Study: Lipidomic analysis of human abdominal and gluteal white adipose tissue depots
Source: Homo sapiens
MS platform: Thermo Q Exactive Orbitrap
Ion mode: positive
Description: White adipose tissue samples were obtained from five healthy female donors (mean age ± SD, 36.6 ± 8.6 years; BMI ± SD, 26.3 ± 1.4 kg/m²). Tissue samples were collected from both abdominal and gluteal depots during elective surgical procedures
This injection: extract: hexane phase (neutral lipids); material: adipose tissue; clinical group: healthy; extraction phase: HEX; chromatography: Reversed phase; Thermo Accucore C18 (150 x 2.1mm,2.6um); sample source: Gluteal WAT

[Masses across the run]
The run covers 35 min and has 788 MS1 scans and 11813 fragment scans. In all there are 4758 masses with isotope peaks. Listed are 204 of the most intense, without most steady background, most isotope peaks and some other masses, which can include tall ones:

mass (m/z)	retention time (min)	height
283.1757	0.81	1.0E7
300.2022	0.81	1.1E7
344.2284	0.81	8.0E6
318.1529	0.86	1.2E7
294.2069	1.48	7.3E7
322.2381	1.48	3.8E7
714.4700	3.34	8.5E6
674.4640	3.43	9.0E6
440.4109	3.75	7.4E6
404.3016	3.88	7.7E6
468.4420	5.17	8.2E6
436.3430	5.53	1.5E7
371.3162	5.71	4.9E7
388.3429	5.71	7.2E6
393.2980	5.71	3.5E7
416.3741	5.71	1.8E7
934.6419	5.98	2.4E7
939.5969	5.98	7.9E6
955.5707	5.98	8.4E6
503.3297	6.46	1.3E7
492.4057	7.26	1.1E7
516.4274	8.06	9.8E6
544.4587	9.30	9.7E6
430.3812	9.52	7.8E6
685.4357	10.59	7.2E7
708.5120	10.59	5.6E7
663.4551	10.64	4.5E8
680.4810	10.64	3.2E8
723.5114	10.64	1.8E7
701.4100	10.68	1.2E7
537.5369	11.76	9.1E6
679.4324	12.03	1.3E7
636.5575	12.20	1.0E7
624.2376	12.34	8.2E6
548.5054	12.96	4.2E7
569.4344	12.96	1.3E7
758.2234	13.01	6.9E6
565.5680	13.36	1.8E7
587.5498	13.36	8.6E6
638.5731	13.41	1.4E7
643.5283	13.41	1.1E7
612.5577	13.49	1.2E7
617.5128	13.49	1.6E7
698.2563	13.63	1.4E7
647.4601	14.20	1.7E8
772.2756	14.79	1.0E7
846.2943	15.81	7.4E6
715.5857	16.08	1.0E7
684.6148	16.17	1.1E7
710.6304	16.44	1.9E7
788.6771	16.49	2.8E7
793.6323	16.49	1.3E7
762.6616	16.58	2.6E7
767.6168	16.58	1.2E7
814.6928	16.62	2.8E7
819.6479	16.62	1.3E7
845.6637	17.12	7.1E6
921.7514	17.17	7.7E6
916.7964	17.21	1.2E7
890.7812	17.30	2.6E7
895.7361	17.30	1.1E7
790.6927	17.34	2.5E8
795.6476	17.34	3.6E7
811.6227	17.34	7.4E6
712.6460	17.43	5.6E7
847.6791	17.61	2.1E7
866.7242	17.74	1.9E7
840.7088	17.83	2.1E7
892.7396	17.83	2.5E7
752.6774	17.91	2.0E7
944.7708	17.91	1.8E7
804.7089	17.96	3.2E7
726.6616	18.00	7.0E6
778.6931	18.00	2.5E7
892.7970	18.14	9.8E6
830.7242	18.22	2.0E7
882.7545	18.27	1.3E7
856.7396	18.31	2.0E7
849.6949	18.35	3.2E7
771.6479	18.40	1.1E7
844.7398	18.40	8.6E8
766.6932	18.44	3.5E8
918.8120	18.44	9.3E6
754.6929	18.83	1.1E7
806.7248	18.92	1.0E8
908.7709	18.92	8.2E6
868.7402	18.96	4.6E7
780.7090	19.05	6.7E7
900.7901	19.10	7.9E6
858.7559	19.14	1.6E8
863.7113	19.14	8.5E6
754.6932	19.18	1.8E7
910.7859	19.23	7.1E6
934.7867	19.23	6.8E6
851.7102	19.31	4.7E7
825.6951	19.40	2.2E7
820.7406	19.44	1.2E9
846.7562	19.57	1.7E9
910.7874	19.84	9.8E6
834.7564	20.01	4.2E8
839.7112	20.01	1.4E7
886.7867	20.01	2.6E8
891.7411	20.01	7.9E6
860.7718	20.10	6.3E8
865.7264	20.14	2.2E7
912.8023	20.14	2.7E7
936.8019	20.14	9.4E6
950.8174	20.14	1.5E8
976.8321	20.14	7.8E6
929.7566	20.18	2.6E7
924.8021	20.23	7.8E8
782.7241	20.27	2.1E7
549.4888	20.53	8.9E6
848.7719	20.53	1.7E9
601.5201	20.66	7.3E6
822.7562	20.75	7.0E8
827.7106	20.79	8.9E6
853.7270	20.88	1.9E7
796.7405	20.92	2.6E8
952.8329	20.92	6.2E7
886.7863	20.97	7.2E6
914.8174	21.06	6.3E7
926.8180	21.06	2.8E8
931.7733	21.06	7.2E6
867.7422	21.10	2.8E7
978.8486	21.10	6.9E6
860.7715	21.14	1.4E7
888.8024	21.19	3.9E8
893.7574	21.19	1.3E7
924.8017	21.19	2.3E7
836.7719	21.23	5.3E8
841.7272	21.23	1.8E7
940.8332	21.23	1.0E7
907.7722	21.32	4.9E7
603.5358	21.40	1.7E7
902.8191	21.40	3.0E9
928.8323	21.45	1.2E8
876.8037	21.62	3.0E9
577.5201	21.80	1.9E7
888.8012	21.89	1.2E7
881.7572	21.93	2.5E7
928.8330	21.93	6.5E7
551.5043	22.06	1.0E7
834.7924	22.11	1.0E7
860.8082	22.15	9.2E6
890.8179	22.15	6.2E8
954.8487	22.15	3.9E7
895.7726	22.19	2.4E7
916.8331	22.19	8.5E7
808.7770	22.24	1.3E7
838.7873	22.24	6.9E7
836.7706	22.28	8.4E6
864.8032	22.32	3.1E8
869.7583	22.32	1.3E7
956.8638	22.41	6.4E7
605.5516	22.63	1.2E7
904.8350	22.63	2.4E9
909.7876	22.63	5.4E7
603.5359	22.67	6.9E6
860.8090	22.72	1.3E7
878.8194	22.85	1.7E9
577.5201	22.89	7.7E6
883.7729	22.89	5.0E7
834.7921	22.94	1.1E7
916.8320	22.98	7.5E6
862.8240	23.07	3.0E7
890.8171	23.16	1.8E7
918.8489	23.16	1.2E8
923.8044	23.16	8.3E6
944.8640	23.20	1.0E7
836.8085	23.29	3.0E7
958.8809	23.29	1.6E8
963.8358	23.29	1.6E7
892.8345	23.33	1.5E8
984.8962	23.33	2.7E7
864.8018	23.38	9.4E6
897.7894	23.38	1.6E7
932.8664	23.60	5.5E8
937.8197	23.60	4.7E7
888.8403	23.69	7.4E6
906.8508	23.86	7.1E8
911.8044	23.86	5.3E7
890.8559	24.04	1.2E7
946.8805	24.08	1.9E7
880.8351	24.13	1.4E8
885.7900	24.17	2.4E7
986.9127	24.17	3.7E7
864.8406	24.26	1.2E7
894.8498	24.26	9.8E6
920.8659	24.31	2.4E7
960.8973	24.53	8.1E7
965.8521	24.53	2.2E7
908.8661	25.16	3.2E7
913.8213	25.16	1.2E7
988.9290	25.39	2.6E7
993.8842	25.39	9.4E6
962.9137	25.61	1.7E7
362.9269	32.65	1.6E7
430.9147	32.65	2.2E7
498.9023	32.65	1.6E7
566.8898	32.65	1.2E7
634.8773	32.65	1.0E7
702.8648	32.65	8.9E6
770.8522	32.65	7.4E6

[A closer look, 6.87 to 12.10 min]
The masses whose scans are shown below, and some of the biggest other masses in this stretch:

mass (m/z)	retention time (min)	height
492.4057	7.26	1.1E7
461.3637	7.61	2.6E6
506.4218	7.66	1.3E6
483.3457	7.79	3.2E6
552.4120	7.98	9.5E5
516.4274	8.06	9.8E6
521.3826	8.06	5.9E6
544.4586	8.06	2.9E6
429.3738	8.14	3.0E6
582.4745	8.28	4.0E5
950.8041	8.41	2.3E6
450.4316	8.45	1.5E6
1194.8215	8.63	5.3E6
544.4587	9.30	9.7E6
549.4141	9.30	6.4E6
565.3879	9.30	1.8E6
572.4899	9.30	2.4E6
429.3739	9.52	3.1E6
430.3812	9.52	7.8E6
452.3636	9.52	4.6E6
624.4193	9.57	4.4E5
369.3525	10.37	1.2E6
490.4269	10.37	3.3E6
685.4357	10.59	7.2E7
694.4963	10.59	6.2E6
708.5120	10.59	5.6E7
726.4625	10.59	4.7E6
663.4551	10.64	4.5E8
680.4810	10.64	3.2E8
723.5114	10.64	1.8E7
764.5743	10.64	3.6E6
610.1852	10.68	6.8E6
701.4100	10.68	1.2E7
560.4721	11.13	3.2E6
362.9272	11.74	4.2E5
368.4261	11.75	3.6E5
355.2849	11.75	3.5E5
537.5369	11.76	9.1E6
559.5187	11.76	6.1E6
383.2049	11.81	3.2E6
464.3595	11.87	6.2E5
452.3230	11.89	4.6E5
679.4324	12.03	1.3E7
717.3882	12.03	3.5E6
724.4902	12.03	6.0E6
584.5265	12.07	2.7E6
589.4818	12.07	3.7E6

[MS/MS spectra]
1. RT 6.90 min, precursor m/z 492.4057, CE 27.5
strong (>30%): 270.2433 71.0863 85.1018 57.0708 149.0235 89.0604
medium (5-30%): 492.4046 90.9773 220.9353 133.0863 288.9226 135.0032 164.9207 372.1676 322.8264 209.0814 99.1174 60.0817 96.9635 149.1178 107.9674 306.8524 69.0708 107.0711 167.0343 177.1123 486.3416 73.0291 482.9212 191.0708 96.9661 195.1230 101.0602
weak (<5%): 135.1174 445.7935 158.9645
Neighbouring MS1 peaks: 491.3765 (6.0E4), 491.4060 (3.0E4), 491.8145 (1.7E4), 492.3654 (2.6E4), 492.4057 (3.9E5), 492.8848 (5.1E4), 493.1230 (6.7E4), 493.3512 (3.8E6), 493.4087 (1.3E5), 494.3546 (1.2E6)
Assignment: Ion formula probably C30H54NO4+.
Peak assignments:
  492.4046 C30H54NO4+ (precursor)
  270.2433 C16H32NO2+
  209.0814 C11H13O4+
  191.0708 C11H11O3+
  167.0343 C8H7O4+
  149.0235 C8H5O3+
  107.0711 C4H11O3+
  101.0602 C5H9O2+
  99.1174 C7H15+
  85.1018 C6H13+
  73.0291 C3H5O2+
  71.0863 C5H11+
  69.0708 C5H9+
  57.0708 C4H9+

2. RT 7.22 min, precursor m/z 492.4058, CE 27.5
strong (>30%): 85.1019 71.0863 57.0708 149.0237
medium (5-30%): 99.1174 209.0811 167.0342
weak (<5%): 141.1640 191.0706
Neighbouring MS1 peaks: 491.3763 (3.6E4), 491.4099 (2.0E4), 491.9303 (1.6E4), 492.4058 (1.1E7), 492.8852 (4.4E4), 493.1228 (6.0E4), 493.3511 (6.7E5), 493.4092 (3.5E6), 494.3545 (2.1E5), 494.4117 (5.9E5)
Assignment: C30H54NO4+; most likely C30H50O4 as [M+NH4]+. No structure assigned. Likely class: Benzene and substituted derivatives.
Chance of each structure for C30H50O4 [M+NH4]+:
  Diundecyl phthalate, CCCCCCCCCCCOC(=O)c1ccccc1C(=O)OCCCCCCCCCCC (15%)
  bis(9-methyldecyl) benzene-1,2-dicarboxylate, CC(C)CCCCCCCCOC(=O)c1ccccc1C(=O)OCCCCCCCCC(C)C (11%)
  1-O-decyl 2-O-dodecyl benzene-1,2-dicarboxylate, CCCCCCCCCCCCOC(=O)c1ccccc1C(=O)OCCCCCCCCCC (4%)
  something else (70%)
Peak assignments:
  209.0811 C11H13O4+
  191.0706 C11H11O3+
  167.0342 C8H7O4+
  149.0237 C8H5O3+
  141.1640 C10H21+
  99.1174 C7H15+
  85.1019 C6H13+
  71.0863 C5H11+
  57.0708 C4H9+

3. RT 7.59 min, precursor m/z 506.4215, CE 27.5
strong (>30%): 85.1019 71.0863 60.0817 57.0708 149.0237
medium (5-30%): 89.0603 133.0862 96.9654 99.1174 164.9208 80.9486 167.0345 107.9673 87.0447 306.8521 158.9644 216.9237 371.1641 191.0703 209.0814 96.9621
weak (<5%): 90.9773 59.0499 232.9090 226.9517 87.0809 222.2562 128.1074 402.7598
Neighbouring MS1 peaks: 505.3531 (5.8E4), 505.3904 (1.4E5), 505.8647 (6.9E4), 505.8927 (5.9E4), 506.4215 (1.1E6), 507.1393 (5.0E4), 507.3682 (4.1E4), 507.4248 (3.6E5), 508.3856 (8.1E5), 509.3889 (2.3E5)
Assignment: The ion is C31H56NO4+.
Peak assignments:
  209.0814 C11H13O4+
  191.0703 C11H11O3+
  167.0345 C8H7O4+
  149.0237 C8H5O3+
  99.1174 C7H15+
  87.0809 C5H11O+
  87.0447 C4H7O2+
  85.1019 C6H13+
  71.0863 C5H11+
  59.0499 C3H7O+
  57.0708 C4H9+

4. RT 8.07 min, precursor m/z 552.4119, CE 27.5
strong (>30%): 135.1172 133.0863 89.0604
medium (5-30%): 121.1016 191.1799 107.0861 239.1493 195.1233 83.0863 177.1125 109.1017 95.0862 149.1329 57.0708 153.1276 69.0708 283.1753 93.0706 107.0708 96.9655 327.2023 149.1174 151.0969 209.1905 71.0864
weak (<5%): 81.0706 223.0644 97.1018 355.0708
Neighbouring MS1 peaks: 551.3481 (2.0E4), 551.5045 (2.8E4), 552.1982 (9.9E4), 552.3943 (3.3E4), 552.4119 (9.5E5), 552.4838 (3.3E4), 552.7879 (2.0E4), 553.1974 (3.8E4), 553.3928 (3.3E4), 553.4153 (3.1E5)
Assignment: Ion formula probably C28H58NO9+.
Peak assignments:
  327.2023 C14H31O8+
  239.1493 C10H23O6+
  209.1905 C14H25O+
  195.1233 C8H19O5+
  191.1799 C14H23+
  177.1125 C8H17O4+
  153.1276 C10H17O+
  151.0969 C6H15O4+
  133.0863 C6H13O3+
  109.1017 C8H13+
  107.0861 C8H11+
  107.0708 C4H11O3+
  97.1018 C7H13+
  95.0862 C7H11+
  93.0706 C7H9+
  89.0604 C4H9O2+
  83.0863 C6H11+
  81.0706 C6H9+
  71.0864 C5H11+
  69.0708 C5H9+
  57.0708 C4H9+

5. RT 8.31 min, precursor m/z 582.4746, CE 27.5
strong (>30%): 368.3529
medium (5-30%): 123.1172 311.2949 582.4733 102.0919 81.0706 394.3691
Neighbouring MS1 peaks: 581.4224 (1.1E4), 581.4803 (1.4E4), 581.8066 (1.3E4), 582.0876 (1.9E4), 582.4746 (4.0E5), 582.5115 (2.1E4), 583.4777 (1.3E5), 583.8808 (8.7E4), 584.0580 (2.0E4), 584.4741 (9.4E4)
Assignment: The ion is C34H64NO6+.
Peak assignments:
  582.4733 C34H64NO6+ (precursor)
  394.3691 C25H48NO2+
  368.3529 C23H46NO2+
  311.2949 C20H39O2+
  102.0919 C5H12NO+
  81.0706 C6H9+

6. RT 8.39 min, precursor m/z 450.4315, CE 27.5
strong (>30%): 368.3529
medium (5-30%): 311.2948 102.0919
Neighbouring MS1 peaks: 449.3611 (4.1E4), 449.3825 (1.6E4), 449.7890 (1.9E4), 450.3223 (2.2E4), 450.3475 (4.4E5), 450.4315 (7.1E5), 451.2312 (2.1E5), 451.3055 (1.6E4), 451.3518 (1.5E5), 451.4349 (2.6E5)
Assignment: The ion is C29H56NO2+.
Peak assignments:
  368.3529 C23H46NO2+
  102.0919 C5H12NO+

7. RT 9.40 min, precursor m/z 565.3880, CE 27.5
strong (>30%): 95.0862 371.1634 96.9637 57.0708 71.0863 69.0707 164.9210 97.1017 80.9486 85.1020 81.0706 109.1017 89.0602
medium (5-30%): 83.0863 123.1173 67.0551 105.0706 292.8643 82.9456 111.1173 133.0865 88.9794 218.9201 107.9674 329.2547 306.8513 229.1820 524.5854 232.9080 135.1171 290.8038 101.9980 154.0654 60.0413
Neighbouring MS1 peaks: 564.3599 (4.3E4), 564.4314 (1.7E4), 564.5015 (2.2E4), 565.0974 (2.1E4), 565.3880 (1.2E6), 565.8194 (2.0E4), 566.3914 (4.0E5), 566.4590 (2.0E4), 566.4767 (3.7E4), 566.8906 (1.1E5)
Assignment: Ion formula probably C31H58KO6+.
Peak assignments:
  111.1173 C8H15+
  109.1017 C8H13+
  105.0706 C8H9+
  97.1017 C7H13+
  95.0862 C7H11+
  88.9794 C4H2K+
  85.1020 C6H13+
  83.0863 C6H11+
  81.0706 C6H9+
  71.0863 C5H11+
  69.0707 C5H9+
  67.0551 C5H7+
  57.0708 C4H9+

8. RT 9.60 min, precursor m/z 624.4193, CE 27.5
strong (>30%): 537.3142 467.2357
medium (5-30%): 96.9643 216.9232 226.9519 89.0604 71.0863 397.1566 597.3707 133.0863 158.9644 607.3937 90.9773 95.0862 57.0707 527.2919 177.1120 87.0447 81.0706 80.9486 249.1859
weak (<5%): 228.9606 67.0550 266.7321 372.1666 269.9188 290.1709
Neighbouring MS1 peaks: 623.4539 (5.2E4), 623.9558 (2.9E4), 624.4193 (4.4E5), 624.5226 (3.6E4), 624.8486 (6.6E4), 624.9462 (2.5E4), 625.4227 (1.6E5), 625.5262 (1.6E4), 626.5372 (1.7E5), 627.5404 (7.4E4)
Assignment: The ion is C38H59NO4P+. This ion alone may not settle the call.

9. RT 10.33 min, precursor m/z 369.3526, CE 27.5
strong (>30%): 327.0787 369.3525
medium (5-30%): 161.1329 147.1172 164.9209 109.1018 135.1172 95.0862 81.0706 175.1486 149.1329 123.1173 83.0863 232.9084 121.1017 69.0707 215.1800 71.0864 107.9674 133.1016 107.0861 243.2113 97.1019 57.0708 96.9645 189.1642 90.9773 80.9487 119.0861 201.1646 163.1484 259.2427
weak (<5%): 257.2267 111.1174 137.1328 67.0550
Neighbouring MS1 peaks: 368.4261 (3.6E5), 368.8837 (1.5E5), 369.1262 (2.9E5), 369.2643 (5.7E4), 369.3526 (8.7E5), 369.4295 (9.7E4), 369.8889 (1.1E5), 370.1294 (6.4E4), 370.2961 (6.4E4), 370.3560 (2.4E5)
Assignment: The ion is C27H45+. Likely class: Steroids and steroid derivatives.
Peak assignments:
  369.3525 C27H45+ (precursor)
  259.2427 C19H31+
  257.2267 C19H29+
  243.2113 C18H27+
  215.1800 C16H23+
  201.1646 C15H21+
  189.1642 C14H21+
  175.1486 C13H19+
  163.1484 C12H19+
  161.1329 C12H17+
  147.1172 C11H15+
  137.1328 C10H17+
  133.1016 C10H13+
  119.0861 C9H11+
  111.1174 C8H15+
  109.1018 C8H13+
  107.0861 C8H11+
  97.1019 C7H13+
  95.0862 C7H11+
  83.0863 C6H11+
  81.0706 C6H9+
  71.0864 C5H11+
  69.0707 C5H9+
  67.0550 C5H7+
  57.0708 C4H9+

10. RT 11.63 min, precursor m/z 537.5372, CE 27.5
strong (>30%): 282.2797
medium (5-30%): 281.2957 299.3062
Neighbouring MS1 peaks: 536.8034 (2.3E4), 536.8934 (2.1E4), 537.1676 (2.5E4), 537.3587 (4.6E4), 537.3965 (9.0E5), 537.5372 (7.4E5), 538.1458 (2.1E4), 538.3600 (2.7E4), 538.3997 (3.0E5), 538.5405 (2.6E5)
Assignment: [M+H]+ of C34H68N2O2; probably N-[2-(hexadecanoylamino)ethyl]hexadecanamide, CCCCCCCCCCCCCCCC(=O)NCCNC(=O)CCCCCCCCCCCCCCC or a near isomer. Likely class: Fatty Acyls. The spectrum may be mixed.
Peak assignments:
  299.3062 C18H39N2O+
  282.2797 C18H36NO+
  281.2957 C18H37N2+

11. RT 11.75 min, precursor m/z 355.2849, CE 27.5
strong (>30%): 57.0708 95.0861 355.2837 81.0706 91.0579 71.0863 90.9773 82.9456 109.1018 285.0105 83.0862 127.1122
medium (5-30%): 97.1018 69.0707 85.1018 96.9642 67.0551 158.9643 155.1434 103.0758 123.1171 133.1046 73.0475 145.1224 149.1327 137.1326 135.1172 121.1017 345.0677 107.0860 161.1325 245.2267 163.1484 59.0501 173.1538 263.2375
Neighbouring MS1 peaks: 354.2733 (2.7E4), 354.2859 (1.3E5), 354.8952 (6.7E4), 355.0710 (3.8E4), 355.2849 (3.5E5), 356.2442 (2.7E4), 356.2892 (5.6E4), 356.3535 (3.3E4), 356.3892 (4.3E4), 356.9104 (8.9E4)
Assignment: Low-mass fragments fit 163.1484 C12H19+, 155.1434 C10H19O+, 137.1326 C10H17+, 127.1122 C8H15O+, 109.1018 C8H13+, 107.0860 C8H11+, 103.0758 C5H11O2+, 97.1018 C7H13+, 95.0861 C7H11+, 85.1018 C6H13+, 83.0862 C6H11+, 81.0706 C6H9+, 71.0863 C5H11+, 69.0707 C5H9+, 67.0551 C5H7+. No confident formula. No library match.

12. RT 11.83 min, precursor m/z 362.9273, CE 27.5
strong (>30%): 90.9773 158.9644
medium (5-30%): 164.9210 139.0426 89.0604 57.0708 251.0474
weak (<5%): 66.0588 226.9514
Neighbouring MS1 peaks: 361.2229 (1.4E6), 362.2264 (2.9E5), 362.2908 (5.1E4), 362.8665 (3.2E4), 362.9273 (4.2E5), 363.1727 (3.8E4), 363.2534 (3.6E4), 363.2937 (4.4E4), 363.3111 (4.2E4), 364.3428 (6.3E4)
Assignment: Likely salt cluster ion.

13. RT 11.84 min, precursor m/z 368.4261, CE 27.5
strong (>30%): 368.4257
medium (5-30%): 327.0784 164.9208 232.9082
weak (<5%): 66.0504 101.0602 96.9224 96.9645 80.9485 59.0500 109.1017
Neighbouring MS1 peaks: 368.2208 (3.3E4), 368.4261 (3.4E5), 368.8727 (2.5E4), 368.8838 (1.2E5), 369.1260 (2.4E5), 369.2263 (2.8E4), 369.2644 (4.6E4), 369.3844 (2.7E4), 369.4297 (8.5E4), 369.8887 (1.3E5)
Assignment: Ion formula probably C25H54N+.

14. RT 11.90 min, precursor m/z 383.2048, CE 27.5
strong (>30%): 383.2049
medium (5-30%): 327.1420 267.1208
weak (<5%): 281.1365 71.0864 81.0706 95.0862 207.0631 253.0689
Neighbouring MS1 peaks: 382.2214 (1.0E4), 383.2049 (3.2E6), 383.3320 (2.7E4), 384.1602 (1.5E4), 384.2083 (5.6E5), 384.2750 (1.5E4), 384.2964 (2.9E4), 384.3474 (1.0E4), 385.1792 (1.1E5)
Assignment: [M+Na]+ of C18H32O7, probably Tributyl citrate, CCCCOC(=O)CC(O)(CC(=O)OCCCC)C(=O)OCCCC. Likely class: Carboxylic acids and derivatives.
Chance of each structure for C18H32O7 [M+Na]+:
  Tributyl citrate, CCCCOC(=O)CC(O)(CC(=O)OCCCC)C(=O)OCCCC (89%)
  tris(2-methylpropyl) 2-hydroxypropane-1,2,3-tricarboxylate, CC(C)COC(=O)CC(O)(CC(=O)OCC(C)C)C(=O)OCC(C)C (6%)
  something else (5%)
Peak assignments:
  383.2049 C18H32NaO7+ (precursor)
  327.1420 C14H24NaO7+
  281.1365 C13H22NaO5+
  267.1208 C12H20NaO5+
  253.0689 C10H14NaO6+
  207.0631 C9H12NaO4+
  95.0862 C7H11+
  81.0706 C6H9+
  71.0864 C5H11+

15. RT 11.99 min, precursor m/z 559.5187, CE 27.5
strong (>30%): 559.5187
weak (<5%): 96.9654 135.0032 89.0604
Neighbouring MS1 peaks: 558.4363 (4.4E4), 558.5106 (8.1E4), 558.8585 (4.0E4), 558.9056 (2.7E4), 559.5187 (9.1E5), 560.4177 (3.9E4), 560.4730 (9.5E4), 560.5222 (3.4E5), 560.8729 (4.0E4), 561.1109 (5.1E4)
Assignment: This mass peaks at the same time as that of scan 10, and the two masses fit one molecule, C34H68N2O2, as [M+H]+ there and [M+Na]+ here. So this ion is probably C34H68N2NaO2+.

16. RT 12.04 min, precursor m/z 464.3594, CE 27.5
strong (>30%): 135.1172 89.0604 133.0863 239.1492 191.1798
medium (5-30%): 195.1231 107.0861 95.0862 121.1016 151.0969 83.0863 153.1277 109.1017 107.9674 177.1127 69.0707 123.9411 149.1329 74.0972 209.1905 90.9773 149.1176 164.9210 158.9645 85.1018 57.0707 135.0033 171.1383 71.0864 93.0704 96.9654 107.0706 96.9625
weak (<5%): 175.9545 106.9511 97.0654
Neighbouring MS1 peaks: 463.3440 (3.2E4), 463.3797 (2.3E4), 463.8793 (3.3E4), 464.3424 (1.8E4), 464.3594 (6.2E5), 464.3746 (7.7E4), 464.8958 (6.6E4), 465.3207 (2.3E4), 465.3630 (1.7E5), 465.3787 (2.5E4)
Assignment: Ion formula probably C24H50NO7+. This spectrum alone may not be enough to confirm it.
Chance of each structure for C24H46O7 [M+NH4]+:
  Tetraethylene glycol di(2-ethylhexanoate), CCCCC(CC)C(=O)OCCOCCOCCOCCOC(=O)C(CC)CCCC (48%)
  2-[2-[2-(2-octanoyloxyethoxy)ethoxy]ethoxy]ethyl octanoate, CCCCCCCC(=O)OCCOCCOCCOCCOC(=O)CCCCCCC (3%)
  something else (49%)
Peak assignments:
  239.1492 C10H23O6+
  209.1905 C14H25O+
  195.1231 C8H19O5+
  191.1798 C14H23+
  171.1383 C10H19O2+
  153.1277 C10H17O+
  151.0969 C6H15O4+
  109.1017 C8H13+
  107.0861 C8H11+
  107.0706 C4H11O3+
  97.0654 C6H9O+
  95.0862 C7H11+
  93.0704 C7H9+
  85.1018 C6H13+
  83.0863 C6H11+
  71.0864 C5H11+
  69.0707 C5H9+
  57.0707 C4H9+

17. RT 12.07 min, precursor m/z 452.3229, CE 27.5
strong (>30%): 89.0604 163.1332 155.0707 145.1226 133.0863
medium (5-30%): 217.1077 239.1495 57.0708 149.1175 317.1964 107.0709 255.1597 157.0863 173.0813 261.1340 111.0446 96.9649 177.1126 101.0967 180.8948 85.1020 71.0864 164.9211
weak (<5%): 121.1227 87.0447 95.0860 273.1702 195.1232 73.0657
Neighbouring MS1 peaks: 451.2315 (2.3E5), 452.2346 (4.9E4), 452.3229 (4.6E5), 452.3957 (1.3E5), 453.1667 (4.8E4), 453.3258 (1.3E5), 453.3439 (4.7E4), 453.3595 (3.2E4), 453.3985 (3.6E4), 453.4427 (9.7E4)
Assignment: [M+NH4]+ of C22H42O8, probably Bis[2-(2-butoxyethoxy)ethyl] hexandioate, CCCCOCCOCCOC(=O)CCCCC(=O)OCCOCCOCCCC.
Chance of each structure for C22H42O8 [M+NH4]+:
  Bis[2-(2-butoxyethoxy)ethyl] hexandioate, CCCCOCCOCCOC(=O)CCCCC(=O)OCCOCCOCCCC (72%)
  something else (28%)
Peak assignments:
  239.1495 C10H23O6+
  217.1077 C10H17O5+
  195.1232 C8H19O5+
  177.1126 C8H17O4+
  173.0813 C8H13O4+
  163.1332 C8H19O3+
  157.0863 C8H13O3+
  155.0707 C8H11O3+
  145.1226 C8H17O2+
  133.0863 C6H13O3+
  111.0446 C6H7O2+
  107.0709 C4H11O3+
  101.0967 C6H13O+
  95.0860 C7H11+
  89.0604 C4H9O2+
  87.0447 C4H7O2+
  85.1020 C6H13+
  73.0657 C4H9O+
  71.0864 C5H11+
  57.0708 C4H9+

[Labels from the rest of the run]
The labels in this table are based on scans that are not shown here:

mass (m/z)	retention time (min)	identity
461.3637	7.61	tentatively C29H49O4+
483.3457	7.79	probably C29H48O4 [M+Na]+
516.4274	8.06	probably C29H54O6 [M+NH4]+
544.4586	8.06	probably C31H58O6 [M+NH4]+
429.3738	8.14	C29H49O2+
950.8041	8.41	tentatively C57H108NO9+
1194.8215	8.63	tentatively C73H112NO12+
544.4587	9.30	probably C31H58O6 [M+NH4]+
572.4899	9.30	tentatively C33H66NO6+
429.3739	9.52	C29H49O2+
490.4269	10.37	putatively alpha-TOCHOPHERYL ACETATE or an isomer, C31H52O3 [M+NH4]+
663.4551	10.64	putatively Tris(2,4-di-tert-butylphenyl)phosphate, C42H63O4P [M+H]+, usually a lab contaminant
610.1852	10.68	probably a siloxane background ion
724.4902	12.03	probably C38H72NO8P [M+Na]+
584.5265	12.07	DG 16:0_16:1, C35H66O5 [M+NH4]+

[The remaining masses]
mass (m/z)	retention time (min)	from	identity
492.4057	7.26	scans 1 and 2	probably C30H50O4 [M+NH4]+
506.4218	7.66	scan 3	C31H56NO4+
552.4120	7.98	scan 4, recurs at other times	tentatively C28H58NO9+ (perhaps background, or a peak's tail)
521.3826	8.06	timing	probably [M+Na]+ of the molecule that gives 516.4274 (C29H54O6)
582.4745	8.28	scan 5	C34H64NO6+
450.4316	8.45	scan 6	C29H56NO2+
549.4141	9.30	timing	probably [M+Na]+ of the molecule that gives 544.4587 (C31H58O6)
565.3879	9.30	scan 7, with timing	probably [M+K]+ of the molecule that gives 544.4587 (C31H58O6)
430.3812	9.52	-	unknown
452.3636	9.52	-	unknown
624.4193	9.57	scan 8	probably C38H59NO4P+
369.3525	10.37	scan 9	C27H45+
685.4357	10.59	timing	probably [M+Na]+ of the molecule that gives 663.4551 (putatively Tris(2,4-di-tert-butylphenyl)phosphate), usually a lab contaminant
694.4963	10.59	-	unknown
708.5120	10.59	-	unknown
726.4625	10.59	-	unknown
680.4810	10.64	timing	probably [M+NH4]+ of the molecule that gives 663.4551 (putatively Tris(2,4-di-tert-butylphenyl)phosphate), usually a lab contaminant
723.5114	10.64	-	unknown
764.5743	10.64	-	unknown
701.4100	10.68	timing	probably [M+K]+ of the molecule that gives 663.4551 (putatively Tris(2,4-di-tert-butylphenyl)phosphate), usually a lab contaminant
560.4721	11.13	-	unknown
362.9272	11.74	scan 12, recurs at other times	probably a salt cluster ion (perhaps background, or a peak's tail)
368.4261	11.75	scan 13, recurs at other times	tentatively C25H54N+ (perhaps background, or a peak's tail)
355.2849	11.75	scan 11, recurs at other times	unknown (perhaps background, or a peak's tail)
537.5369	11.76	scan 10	likely N-[2-(hexadecanoylamino)ethyl]hexadecanamide or an isomer, C34H68N2O2 [M+H]+ (the spectrum may be mixed), usually a lab contaminant
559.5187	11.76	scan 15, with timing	probably [M+Na]+ of the molecule that gives 537.5369 (likely N-[2-(hexadecanoylamino)ethyl]hexadecanamide or an isomer), usually a lab contaminant
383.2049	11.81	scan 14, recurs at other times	likely Tributyl citrate, C18H32O7 [M+Na]+, usually a lab contaminant (perhaps background, or a peak's tail)
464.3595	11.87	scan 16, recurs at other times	tentatively C24H50NO7+ (perhaps background, or a peak's tail)
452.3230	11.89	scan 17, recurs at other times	likely Bis[2-(2-butoxyethoxy)ethyl] hexandioate, C22H42O8 [M+NH4]+, usually a lab contaminant (perhaps background, or a peak's tail)
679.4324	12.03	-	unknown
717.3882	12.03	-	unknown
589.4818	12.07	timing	probably [M+Na]+ of the molecule that gives 584.5265 (DG 16:0_16:1)

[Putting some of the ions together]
- At 8.06 min, 2 masses probably come from one molecule, C29H54O6: 516.4274 [M+NH4]+ and 521.3826 [M+Na]+.
- At 9.30 min, 3 masses probably come from one molecule, C31H58O6: 544.4587 [M+NH4]+, 549.4141 [M+Na]+ and 565.3879 [M+K]+.
- At 10.64 min, 4 masses probably come from one molecule, putatively Tris(2,4-di-tert-butylphenyl)phosphate (C42H63O4P), usually a lab contaminant: 663.4551 [M+H]+, 685.4357 [M+Na]+, 680.4810 [M+NH4]+ and 701.4100 [M+K]+.
- At 11.76 min, 2 masses probably come from one molecule, likely N-[2-(hexadecanoylamino)ethyl]hexadecanamide or an isomer (C34H68N2O2), usually a lab contaminant: 537.5369 [M+H]+ and 559.5187 [M+Na]+.
- At 12.07 min, 2 masses probably come from one molecule, DG 16:0_16:1 (C35H66O5): 584.5265 [M+NH4]+ and 589.4818 [M+Na]+.